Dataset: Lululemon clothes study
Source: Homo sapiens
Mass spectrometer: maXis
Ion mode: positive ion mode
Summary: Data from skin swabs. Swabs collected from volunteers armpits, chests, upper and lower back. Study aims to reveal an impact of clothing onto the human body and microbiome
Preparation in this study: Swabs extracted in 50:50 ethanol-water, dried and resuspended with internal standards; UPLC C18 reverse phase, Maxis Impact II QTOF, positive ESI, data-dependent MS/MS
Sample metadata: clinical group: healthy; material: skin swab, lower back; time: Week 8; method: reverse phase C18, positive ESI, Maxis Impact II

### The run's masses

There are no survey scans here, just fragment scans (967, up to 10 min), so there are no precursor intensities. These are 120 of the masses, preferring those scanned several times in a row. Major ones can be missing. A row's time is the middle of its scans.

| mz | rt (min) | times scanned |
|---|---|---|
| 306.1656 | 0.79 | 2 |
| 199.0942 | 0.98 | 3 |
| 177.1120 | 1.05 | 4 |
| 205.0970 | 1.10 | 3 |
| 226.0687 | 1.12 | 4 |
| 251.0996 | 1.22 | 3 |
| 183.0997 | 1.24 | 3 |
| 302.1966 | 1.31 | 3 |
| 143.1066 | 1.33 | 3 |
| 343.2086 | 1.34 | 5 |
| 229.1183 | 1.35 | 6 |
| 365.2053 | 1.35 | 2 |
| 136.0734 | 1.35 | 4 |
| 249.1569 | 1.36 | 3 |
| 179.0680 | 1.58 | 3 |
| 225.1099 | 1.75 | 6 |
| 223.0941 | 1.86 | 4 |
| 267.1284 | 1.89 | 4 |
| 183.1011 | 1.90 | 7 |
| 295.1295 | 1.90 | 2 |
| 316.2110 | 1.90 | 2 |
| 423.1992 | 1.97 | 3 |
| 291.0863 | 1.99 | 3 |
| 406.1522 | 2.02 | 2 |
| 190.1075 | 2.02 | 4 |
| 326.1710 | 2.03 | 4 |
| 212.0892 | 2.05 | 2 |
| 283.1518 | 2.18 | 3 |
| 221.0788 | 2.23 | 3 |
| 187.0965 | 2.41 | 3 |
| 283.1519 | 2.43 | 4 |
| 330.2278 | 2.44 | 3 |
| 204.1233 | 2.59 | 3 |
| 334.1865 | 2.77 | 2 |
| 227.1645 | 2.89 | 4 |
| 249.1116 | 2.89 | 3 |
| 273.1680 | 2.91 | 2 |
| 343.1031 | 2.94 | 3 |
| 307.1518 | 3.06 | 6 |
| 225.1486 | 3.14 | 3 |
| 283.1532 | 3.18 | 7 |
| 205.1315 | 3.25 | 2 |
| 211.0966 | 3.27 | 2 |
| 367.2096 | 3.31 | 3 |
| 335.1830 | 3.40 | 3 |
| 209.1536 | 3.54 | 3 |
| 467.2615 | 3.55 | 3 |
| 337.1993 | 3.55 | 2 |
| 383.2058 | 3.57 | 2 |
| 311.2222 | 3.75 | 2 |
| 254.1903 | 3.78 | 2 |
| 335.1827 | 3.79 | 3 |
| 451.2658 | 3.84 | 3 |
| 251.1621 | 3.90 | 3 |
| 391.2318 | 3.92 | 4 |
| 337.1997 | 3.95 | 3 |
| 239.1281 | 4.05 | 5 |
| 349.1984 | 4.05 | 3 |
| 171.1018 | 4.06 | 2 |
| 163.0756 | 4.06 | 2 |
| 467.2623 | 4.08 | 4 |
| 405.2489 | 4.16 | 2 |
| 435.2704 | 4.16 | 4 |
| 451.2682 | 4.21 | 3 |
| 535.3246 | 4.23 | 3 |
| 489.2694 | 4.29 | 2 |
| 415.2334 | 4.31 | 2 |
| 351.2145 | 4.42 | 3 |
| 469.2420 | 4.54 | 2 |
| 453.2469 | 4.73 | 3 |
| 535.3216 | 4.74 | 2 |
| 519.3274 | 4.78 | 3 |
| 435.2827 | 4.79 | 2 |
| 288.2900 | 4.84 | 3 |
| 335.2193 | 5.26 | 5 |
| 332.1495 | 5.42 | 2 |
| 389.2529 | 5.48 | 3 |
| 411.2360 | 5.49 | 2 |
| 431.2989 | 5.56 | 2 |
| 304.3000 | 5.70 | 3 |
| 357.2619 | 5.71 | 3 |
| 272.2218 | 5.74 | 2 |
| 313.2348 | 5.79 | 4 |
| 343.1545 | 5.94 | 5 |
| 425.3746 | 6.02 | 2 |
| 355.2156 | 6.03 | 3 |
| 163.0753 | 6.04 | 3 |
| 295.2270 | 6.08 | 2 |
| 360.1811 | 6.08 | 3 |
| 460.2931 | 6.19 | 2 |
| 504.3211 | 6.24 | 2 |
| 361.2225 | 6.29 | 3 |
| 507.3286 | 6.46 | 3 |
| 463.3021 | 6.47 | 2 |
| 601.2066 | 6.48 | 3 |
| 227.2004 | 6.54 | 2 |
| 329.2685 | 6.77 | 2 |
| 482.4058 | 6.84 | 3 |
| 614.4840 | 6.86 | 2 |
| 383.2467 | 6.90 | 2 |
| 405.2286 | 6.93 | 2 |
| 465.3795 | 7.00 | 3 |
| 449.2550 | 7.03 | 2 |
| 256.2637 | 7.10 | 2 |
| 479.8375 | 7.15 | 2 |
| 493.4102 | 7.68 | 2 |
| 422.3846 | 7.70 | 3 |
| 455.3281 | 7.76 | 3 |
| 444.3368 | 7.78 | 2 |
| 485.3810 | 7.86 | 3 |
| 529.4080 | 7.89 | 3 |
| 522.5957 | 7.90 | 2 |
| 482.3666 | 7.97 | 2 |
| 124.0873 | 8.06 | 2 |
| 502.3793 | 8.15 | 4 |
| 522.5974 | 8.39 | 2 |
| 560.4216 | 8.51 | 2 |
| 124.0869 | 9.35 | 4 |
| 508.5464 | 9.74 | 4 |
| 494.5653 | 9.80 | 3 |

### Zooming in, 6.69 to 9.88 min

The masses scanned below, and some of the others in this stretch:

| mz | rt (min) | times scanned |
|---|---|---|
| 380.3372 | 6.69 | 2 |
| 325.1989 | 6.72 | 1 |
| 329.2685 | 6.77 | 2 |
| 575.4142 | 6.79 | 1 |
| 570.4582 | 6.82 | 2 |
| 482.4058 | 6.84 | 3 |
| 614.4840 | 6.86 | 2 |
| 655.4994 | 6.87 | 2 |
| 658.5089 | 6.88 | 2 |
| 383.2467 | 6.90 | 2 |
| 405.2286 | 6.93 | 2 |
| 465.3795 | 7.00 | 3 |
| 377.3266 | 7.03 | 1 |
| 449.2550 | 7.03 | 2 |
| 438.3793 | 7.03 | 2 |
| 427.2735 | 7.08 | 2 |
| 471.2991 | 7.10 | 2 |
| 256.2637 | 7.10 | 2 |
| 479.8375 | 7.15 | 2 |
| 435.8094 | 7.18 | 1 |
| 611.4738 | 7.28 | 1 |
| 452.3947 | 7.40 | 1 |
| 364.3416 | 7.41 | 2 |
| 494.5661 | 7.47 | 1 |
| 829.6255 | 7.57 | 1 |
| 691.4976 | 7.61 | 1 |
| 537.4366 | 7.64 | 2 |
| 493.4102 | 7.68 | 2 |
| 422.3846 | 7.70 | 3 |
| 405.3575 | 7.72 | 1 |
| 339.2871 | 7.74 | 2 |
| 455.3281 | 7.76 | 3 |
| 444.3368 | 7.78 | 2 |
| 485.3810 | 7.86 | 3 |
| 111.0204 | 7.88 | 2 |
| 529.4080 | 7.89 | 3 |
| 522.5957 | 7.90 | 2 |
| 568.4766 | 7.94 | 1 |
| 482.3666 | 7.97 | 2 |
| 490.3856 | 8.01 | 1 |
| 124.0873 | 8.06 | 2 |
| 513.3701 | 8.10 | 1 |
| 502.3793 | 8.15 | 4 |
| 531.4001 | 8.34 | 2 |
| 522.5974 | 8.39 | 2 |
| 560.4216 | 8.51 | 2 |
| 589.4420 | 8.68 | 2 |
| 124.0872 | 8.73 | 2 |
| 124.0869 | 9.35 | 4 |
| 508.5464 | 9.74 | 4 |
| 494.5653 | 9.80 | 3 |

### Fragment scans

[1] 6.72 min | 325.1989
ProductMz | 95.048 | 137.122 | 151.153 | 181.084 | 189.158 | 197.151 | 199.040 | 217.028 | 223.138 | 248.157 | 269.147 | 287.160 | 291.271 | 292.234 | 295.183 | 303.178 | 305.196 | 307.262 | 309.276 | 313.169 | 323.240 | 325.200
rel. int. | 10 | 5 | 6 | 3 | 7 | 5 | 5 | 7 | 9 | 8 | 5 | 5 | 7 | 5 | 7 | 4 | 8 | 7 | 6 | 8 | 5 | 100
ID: Ion formula C16H30NaO5+; adduct and structure open. Another ion of the same compound would help confirm this.

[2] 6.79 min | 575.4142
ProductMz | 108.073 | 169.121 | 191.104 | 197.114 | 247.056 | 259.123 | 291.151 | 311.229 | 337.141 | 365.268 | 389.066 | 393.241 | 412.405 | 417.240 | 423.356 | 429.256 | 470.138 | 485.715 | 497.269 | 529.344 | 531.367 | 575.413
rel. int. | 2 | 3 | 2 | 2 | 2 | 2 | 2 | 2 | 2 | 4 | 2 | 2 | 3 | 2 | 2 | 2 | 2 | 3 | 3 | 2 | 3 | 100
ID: Ion formula C29H60NaO9+; adduct and structure open. Another ion of the same compound would help confirm this.

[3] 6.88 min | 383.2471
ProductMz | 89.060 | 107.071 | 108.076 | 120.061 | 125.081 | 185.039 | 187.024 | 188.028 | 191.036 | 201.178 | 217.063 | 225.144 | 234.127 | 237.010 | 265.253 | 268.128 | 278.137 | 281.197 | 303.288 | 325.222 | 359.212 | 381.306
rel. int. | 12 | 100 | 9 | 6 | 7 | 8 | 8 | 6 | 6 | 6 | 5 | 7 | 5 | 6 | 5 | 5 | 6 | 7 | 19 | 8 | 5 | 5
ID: Likely 2-(2-tetradecoxyethoxy)ethyl hydrogen sulfate, CCCCCCCCCCCCCCOCCOCCOS(=O)(=O)O or a close isomer (C18H38O6S, [M+H]+). Class: Organic sulfuric acids and derivatives. A better scan would help confirm this.
Annotated peaks:
  m/z 89.060 C4H9O2+
  m/z 107.071 C4H11O3+
  m/z 281.197 C13H29O6+
  m/z 303.288 C18H39O3+

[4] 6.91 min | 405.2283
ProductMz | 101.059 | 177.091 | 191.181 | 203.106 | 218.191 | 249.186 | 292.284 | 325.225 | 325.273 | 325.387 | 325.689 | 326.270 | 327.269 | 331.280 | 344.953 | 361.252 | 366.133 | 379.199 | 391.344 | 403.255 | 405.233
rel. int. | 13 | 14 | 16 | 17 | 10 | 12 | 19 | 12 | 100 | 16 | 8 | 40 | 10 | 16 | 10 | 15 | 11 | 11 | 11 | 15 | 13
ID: Comes out with scan 3, and together they fit one molecule, C18H38O6S, as [M+H]+ there and [M+Na]+ here. That would make the ion C18H38NaO6S+.

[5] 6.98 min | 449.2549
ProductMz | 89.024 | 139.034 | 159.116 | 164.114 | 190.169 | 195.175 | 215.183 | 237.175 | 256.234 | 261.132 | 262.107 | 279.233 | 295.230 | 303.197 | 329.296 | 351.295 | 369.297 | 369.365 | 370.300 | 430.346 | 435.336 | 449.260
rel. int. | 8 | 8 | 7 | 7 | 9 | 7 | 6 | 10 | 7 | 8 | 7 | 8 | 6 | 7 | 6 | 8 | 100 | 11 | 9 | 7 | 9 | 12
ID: Tentative composition C20H42NaO7S+.
Annotated peaks:
  m/z 89.024 C3H5O3+
  m/z 195.175 C13H23O+
  m/z 215.183 C13H27S+
  m/z 261.132 C10H22NaO6+
  m/z 279.233 C18H31O2+
  m/z 295.230 C18H31O3+
  m/z 303.197 C16H31O3S+
  m/z 369.297 C20H42NaO4+
  m/z 449.260 C20H42NaO7S+ (precursor)
Ranked candidates for C20H42O7S [M+Na]+:
  2-[2-(2-tetradecoxyethoxy)ethoxy]ethyl hydrogen sulfate, CCCCCCCCCCCCCCOCCOCCOCCOS(=O)(=O)O, p=0.44
  something else, p=0.56

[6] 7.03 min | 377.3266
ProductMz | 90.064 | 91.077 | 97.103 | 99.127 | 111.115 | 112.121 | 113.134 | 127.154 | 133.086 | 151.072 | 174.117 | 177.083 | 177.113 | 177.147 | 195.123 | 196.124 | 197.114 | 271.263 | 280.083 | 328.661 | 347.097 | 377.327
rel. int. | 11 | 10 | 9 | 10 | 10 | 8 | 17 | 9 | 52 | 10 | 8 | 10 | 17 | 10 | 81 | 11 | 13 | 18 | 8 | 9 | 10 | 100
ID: Ion C21H45O5+, likely [M+H]+ of C21H44O5; structure open.
Annotated peaks:
  m/z 91.077 C4H11O2+
  m/z 97.103 C7H13+
  m/z 111.115 C8H15+
  m/z 113.134 C8H17+
  m/z 177.147 C9H21O3+
  m/z 195.123 C8H19O5+
  m/z 271.263 C17H35O2+
  m/z 377.327 C21H45O5+ (precursor)
Ranked candidates for C21H44O5 [M+H]+:
  2-[2-[2-(2-tridecoxyethoxy)ethoxy]ethoxy]ethanol, CCCCCCCCCCCCCOCCOCCOCCOCCO, p=0.29
  2-[2-[2-(2-tridecan-6-yloxyethoxy)ethoxy]ethoxy]ethanol, CCCCCCCC(CCCCC)OCCOCCOCCOCCO, p=0.07
  1-[2-[2-[2-(2-pentoxyethoxy)ethoxy]ethoxy]ethoxy]octane, CCCCCCCCOCCOCCOCCOCCOCCCCC, p=0.07
  1-[2-[2-[2-(2-hexoxyethoxy)ethoxy]ethoxy]ethoxy]heptane, CCCCCCCOCCOCCOCCOCCOCCCCCC, p=0.06
  2-[2-[2-(2-tridecan-5-yloxyethoxy)ethoxy]ethoxy]ethanol, CCCCCCCCC(CCCC)OCCOCCOCCOCCO, p=0.05
  something else, p=0.46

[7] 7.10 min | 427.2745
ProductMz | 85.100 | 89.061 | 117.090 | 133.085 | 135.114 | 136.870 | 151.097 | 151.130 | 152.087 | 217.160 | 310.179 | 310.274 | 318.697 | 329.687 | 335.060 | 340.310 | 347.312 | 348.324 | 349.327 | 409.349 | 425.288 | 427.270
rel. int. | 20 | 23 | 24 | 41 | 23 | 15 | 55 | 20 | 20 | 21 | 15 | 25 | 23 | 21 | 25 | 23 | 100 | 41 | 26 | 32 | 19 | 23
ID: Likely 2-[2-(2-tetradecoxyethoxy)ethoxy]ethyl hydrogen sulfate, CCCCCCCCCCCCCCOCCOCCOCCOS(=O)(=O)O or a close isomer (C20H42O7S, [M+H]+).

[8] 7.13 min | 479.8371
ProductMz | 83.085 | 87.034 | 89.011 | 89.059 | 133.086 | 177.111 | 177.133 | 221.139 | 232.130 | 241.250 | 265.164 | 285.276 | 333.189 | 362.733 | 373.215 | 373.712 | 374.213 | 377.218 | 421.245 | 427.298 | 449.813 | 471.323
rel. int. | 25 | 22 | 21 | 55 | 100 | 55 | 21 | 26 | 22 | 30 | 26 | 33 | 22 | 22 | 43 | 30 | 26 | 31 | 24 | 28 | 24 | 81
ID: Small ions: 89.059 C4H9O2+, 83.085 C6H11+. Possible markers: 89.059 (polyethylene glycol unit).

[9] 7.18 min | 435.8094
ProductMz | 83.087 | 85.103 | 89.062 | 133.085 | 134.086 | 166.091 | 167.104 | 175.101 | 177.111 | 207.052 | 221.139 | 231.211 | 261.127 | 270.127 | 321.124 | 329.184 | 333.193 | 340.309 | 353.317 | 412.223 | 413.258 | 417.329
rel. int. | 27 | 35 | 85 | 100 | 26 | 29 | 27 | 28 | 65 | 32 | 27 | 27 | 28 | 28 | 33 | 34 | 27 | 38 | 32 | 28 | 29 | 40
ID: Small ions: 85.103 C6H13+, 83.087 C6H11+.

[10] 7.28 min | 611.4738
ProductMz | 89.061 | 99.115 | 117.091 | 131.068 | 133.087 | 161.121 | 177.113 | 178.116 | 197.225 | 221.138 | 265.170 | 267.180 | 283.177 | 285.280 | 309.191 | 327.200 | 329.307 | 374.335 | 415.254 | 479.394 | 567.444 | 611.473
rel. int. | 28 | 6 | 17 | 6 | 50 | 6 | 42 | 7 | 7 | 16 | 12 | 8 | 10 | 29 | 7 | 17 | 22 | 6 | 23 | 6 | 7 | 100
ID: [M+H]+ of C32H66O10; a weak lead is CCCCCCCCCCCCCCOCCOCCOCCOCCOCCOCCOCCOCCOCCO or something close to it. Class: Organooxygen compounds.
Annotated peaks:
  m/z 89.061 C4H9O2+
  m/z 117.091 C6H13O2+
  m/z 133.087 C6H13O3+
  m/z 177.113 C8H17O4+
  m/z 197.225 C14H29+
  m/z 221.138 C10H21O5+
  m/z 267.180 C12H27O6+
  m/z 283.177 C12H27O7+
  m/z 285.280 C18H37O2+
  m/z 309.191 C14H29O7+
  m/z 327.200 C14H31O8+
  m/z 329.307 C20H41O3+
  m/z 415.254 C18H39O10+
  m/z 479.394 C26H55O7+
  m/z 567.444 C30H63O9+
  m/z 611.473 C32H67O10+ (precursor)

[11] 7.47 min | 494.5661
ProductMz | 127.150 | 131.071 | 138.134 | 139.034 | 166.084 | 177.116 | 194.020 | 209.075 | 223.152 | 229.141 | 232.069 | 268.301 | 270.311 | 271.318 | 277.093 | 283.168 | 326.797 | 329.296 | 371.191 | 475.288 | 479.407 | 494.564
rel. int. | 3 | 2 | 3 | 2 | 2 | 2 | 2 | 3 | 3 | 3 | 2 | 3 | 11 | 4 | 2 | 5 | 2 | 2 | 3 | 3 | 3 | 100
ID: Tentative composition C34H72N+. A better scan would help confirm this.

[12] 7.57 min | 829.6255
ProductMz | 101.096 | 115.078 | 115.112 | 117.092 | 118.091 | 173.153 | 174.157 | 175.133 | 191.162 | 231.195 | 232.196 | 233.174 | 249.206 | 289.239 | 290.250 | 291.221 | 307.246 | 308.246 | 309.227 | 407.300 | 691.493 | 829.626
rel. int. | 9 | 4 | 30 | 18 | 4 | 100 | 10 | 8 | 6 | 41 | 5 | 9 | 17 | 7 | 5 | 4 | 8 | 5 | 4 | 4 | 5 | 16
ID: Ion C43H89O14+, likely [M+H]+ of C43H88O14; structure open. Class: Organooxygen compounds. A better scan would help confirm this.
Annotated peaks:
  m/z 101.096 C6H13O+
  m/z 115.112 C7H15O+
  m/z 117.092 C6H13O2+
  m/z 173.153 C10H21O2+
  m/z 175.133 C9H19O3+
  m/z 231.195 C13H27O3+
  m/z 233.174 C12H25O4+
  m/z 249.206 C13H29O4+
  m/z 289.239 C16H33O4+
  m/z 309.227 C15H33O6+
  m/z 829.626 C43H89O14+ (precursor)
Ranked candidates for C43H88O14 [M+H]+:
  CCCCOC(C)COC(C)COC(C)COC(C)COC(C)COC(C)COC(C)COC(C)COC(C)COC(C)COC(C)COC(C)COC(C)CO, p=0.15
  CCCCOCC(C)OCC(C)OCC(C)OCC(C)OCC(C)OCC(C)OCC(C)OCC(C)OCC(C)OCC(C)OCC(C)OCC(C)OCC(C)O (in silico), p=0.06
  CCCCOCCCOCCCOCCCOCCCOCCCOCCCOCCCOCCCOCCCOCCCOCCCOCCCOCCCO, p=0.04
  something else, p=0.75

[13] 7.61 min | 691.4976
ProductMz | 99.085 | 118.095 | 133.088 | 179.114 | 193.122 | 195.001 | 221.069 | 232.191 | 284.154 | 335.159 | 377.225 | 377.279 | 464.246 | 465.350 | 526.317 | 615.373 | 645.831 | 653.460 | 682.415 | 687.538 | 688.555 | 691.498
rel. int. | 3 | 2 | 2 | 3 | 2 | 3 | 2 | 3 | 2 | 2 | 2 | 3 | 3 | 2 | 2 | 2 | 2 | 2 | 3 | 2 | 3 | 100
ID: Tentative composition C35H72NaO11+. Another ion of the same compound would help confirm this.

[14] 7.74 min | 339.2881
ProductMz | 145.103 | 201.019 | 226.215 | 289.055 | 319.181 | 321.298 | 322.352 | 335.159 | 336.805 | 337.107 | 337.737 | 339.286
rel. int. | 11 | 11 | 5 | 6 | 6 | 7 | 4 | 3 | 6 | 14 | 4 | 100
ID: Ion formula C19H40NaO3+; adduct and structure open. Another ion of the same compound would help confirm this.

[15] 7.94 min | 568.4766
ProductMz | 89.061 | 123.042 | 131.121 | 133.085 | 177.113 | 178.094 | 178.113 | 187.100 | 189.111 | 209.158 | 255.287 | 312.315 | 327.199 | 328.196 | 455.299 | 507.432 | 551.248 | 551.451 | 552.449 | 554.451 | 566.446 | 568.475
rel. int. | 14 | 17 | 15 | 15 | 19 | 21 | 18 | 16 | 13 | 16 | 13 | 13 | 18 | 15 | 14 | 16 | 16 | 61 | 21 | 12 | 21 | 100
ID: Neutral losses: NH3 to 551.451. Small ions: 89.061 C4H9O2+. Possible markers: 89.061 (polyethylene glycol unit).

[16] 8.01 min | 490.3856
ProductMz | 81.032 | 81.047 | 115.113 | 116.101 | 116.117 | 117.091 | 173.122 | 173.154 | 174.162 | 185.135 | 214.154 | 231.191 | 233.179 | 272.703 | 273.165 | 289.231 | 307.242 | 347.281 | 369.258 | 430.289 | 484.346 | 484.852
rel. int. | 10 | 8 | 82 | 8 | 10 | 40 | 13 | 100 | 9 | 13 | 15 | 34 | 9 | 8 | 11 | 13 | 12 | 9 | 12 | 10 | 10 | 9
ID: Small ions: 174.162 C8H20N3O+.

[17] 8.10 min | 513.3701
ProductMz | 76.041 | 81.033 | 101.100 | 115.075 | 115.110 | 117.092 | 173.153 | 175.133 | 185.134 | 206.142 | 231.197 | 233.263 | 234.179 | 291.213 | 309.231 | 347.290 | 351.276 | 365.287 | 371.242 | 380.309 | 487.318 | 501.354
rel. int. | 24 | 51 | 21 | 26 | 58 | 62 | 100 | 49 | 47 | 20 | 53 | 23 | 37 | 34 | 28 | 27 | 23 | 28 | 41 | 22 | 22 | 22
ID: Small ions: 76.041 C2H6NO2+.

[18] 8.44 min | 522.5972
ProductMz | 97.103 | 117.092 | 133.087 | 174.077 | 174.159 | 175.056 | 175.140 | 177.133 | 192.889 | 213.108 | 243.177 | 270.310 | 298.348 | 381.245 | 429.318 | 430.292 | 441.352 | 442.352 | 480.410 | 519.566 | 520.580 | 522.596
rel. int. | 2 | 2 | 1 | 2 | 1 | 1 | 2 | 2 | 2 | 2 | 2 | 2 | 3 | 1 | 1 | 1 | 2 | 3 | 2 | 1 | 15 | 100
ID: Tentative composition C36H76N+.

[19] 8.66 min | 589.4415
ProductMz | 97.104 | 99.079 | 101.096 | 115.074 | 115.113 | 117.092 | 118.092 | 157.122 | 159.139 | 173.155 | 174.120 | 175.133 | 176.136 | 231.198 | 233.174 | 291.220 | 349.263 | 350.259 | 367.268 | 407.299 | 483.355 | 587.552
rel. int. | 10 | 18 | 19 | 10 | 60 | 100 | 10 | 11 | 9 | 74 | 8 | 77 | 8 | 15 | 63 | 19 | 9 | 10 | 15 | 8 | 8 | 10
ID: Candidate ion formulas, none certain: C31H61N2O8+, score 0.09.

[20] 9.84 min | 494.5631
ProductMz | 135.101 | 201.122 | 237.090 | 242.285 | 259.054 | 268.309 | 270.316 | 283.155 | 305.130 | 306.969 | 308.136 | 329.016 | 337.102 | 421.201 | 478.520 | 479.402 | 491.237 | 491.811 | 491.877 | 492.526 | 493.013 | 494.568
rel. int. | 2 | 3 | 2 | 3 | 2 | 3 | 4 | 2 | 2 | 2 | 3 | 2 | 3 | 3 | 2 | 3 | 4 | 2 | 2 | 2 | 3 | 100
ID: Tentative composition C34H72N+. A better scan would help confirm this.

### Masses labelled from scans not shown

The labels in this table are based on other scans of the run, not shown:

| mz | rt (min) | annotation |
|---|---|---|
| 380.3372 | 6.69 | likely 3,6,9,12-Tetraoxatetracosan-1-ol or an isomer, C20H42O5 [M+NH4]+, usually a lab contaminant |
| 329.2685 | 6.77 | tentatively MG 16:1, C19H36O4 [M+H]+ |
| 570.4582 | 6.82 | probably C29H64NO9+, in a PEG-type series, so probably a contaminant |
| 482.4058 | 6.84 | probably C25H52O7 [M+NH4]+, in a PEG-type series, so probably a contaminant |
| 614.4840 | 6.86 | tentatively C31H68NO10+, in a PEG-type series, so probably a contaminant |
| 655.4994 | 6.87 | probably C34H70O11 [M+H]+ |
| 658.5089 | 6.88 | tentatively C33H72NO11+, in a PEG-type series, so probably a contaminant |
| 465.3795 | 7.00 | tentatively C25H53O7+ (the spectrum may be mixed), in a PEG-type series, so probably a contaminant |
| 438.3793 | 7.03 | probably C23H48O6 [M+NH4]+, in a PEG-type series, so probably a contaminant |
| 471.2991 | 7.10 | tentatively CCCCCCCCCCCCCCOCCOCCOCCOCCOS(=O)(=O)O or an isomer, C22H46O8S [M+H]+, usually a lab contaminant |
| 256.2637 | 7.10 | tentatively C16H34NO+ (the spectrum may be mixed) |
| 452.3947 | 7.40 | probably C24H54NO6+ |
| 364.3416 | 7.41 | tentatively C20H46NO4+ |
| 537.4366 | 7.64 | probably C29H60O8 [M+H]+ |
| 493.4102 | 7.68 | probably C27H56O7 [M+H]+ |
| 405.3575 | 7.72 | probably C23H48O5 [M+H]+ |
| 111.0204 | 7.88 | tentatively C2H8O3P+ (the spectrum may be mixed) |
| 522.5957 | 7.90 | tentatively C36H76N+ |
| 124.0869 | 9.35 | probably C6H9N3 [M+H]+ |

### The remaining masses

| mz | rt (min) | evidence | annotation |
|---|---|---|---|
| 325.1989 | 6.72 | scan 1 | probably C16H30NaO5+ |
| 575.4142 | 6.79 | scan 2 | probably C29H60NaO9+ |
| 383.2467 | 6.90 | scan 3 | likely 2-(2-tetradecoxyethoxy)ethyl hydrogen sulfate or an isomer, C18H38O6S [M+H]+, usually a lab contaminant |
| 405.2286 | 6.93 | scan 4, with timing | probably [M+Na]+ of the molecule that gives 383.2467 (C18H38O6S), usually a lab contaminant |
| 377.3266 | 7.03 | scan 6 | probably C21H44O5 [M+H]+, in a PEG-type series, so probably a contaminant |
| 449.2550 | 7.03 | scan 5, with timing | probably [M+Na]+ of the molecule that gives 427.2735 (C20H42O7S), usually a lab contaminant |
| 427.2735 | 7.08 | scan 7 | likely 2-[2-(2-tetradecoxyethoxy)ethoxy]ethyl hydrogen sulfate or an isomer, C20H42O7S [M+H]+, usually a lab contaminant |
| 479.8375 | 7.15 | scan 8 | unassigned |
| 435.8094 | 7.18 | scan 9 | unassigned |
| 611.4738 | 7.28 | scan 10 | tentatively CCCCCCCCCCCCCCOCCOCCOCCOCCOCCOCCOCCOCCOCCO or an isomer, C32H66O10 [M+H]+, usually a lab contaminant |
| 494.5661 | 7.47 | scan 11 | tentatively C34H72N+ |
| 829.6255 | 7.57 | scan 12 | probably C43H88O14 [M+H]+ |
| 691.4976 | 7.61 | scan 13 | tentatively C35H72NaO11+ |
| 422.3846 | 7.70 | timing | probably [M+NH4]+ of the molecule that gives 405.3575 (C23H48O5) |
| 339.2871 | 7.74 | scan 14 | probably C19H40NaO3+ |
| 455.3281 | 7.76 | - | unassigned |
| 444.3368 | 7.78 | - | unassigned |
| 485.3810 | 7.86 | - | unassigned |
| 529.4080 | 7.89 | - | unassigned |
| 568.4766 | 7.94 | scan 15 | unassigned |
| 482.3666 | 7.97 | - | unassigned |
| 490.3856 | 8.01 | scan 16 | unassigned |
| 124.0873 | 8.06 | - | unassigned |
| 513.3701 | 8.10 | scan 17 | unassigned |
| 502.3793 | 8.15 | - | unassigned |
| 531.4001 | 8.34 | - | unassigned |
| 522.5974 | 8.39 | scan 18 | tentatively C36H76N+ |
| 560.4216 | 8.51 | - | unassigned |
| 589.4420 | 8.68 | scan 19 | unassigned |
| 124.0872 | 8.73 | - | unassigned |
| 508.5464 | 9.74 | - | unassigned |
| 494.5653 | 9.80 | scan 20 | tentatively C34H72N+ |

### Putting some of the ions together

- At 6.90 min, 2 masses probably come from one molecule, likely 2-(2-tetradecoxyethoxy)ethyl hydrogen sulfate or an isomer (C18H38O6S), usually a lab contaminant: 383.2467 [M+H]+ and 405.2286 [M+Na]+.
- At 7.08 min, 2 masses probably come from one molecule, likely 2-[2-(2-tetradecoxyethoxy)ethoxy]ethyl hydrogen sulfate or an isomer (C20H42O7S), usually a lab contaminant: 427.2735 [M+H]+ and 449.2550 [M+Na]+.
- At 7.72 min, 2 masses probably come from one molecule, C23H48O5: 405.3575 [M+H]+ and 422.3846 [M+NH4]+.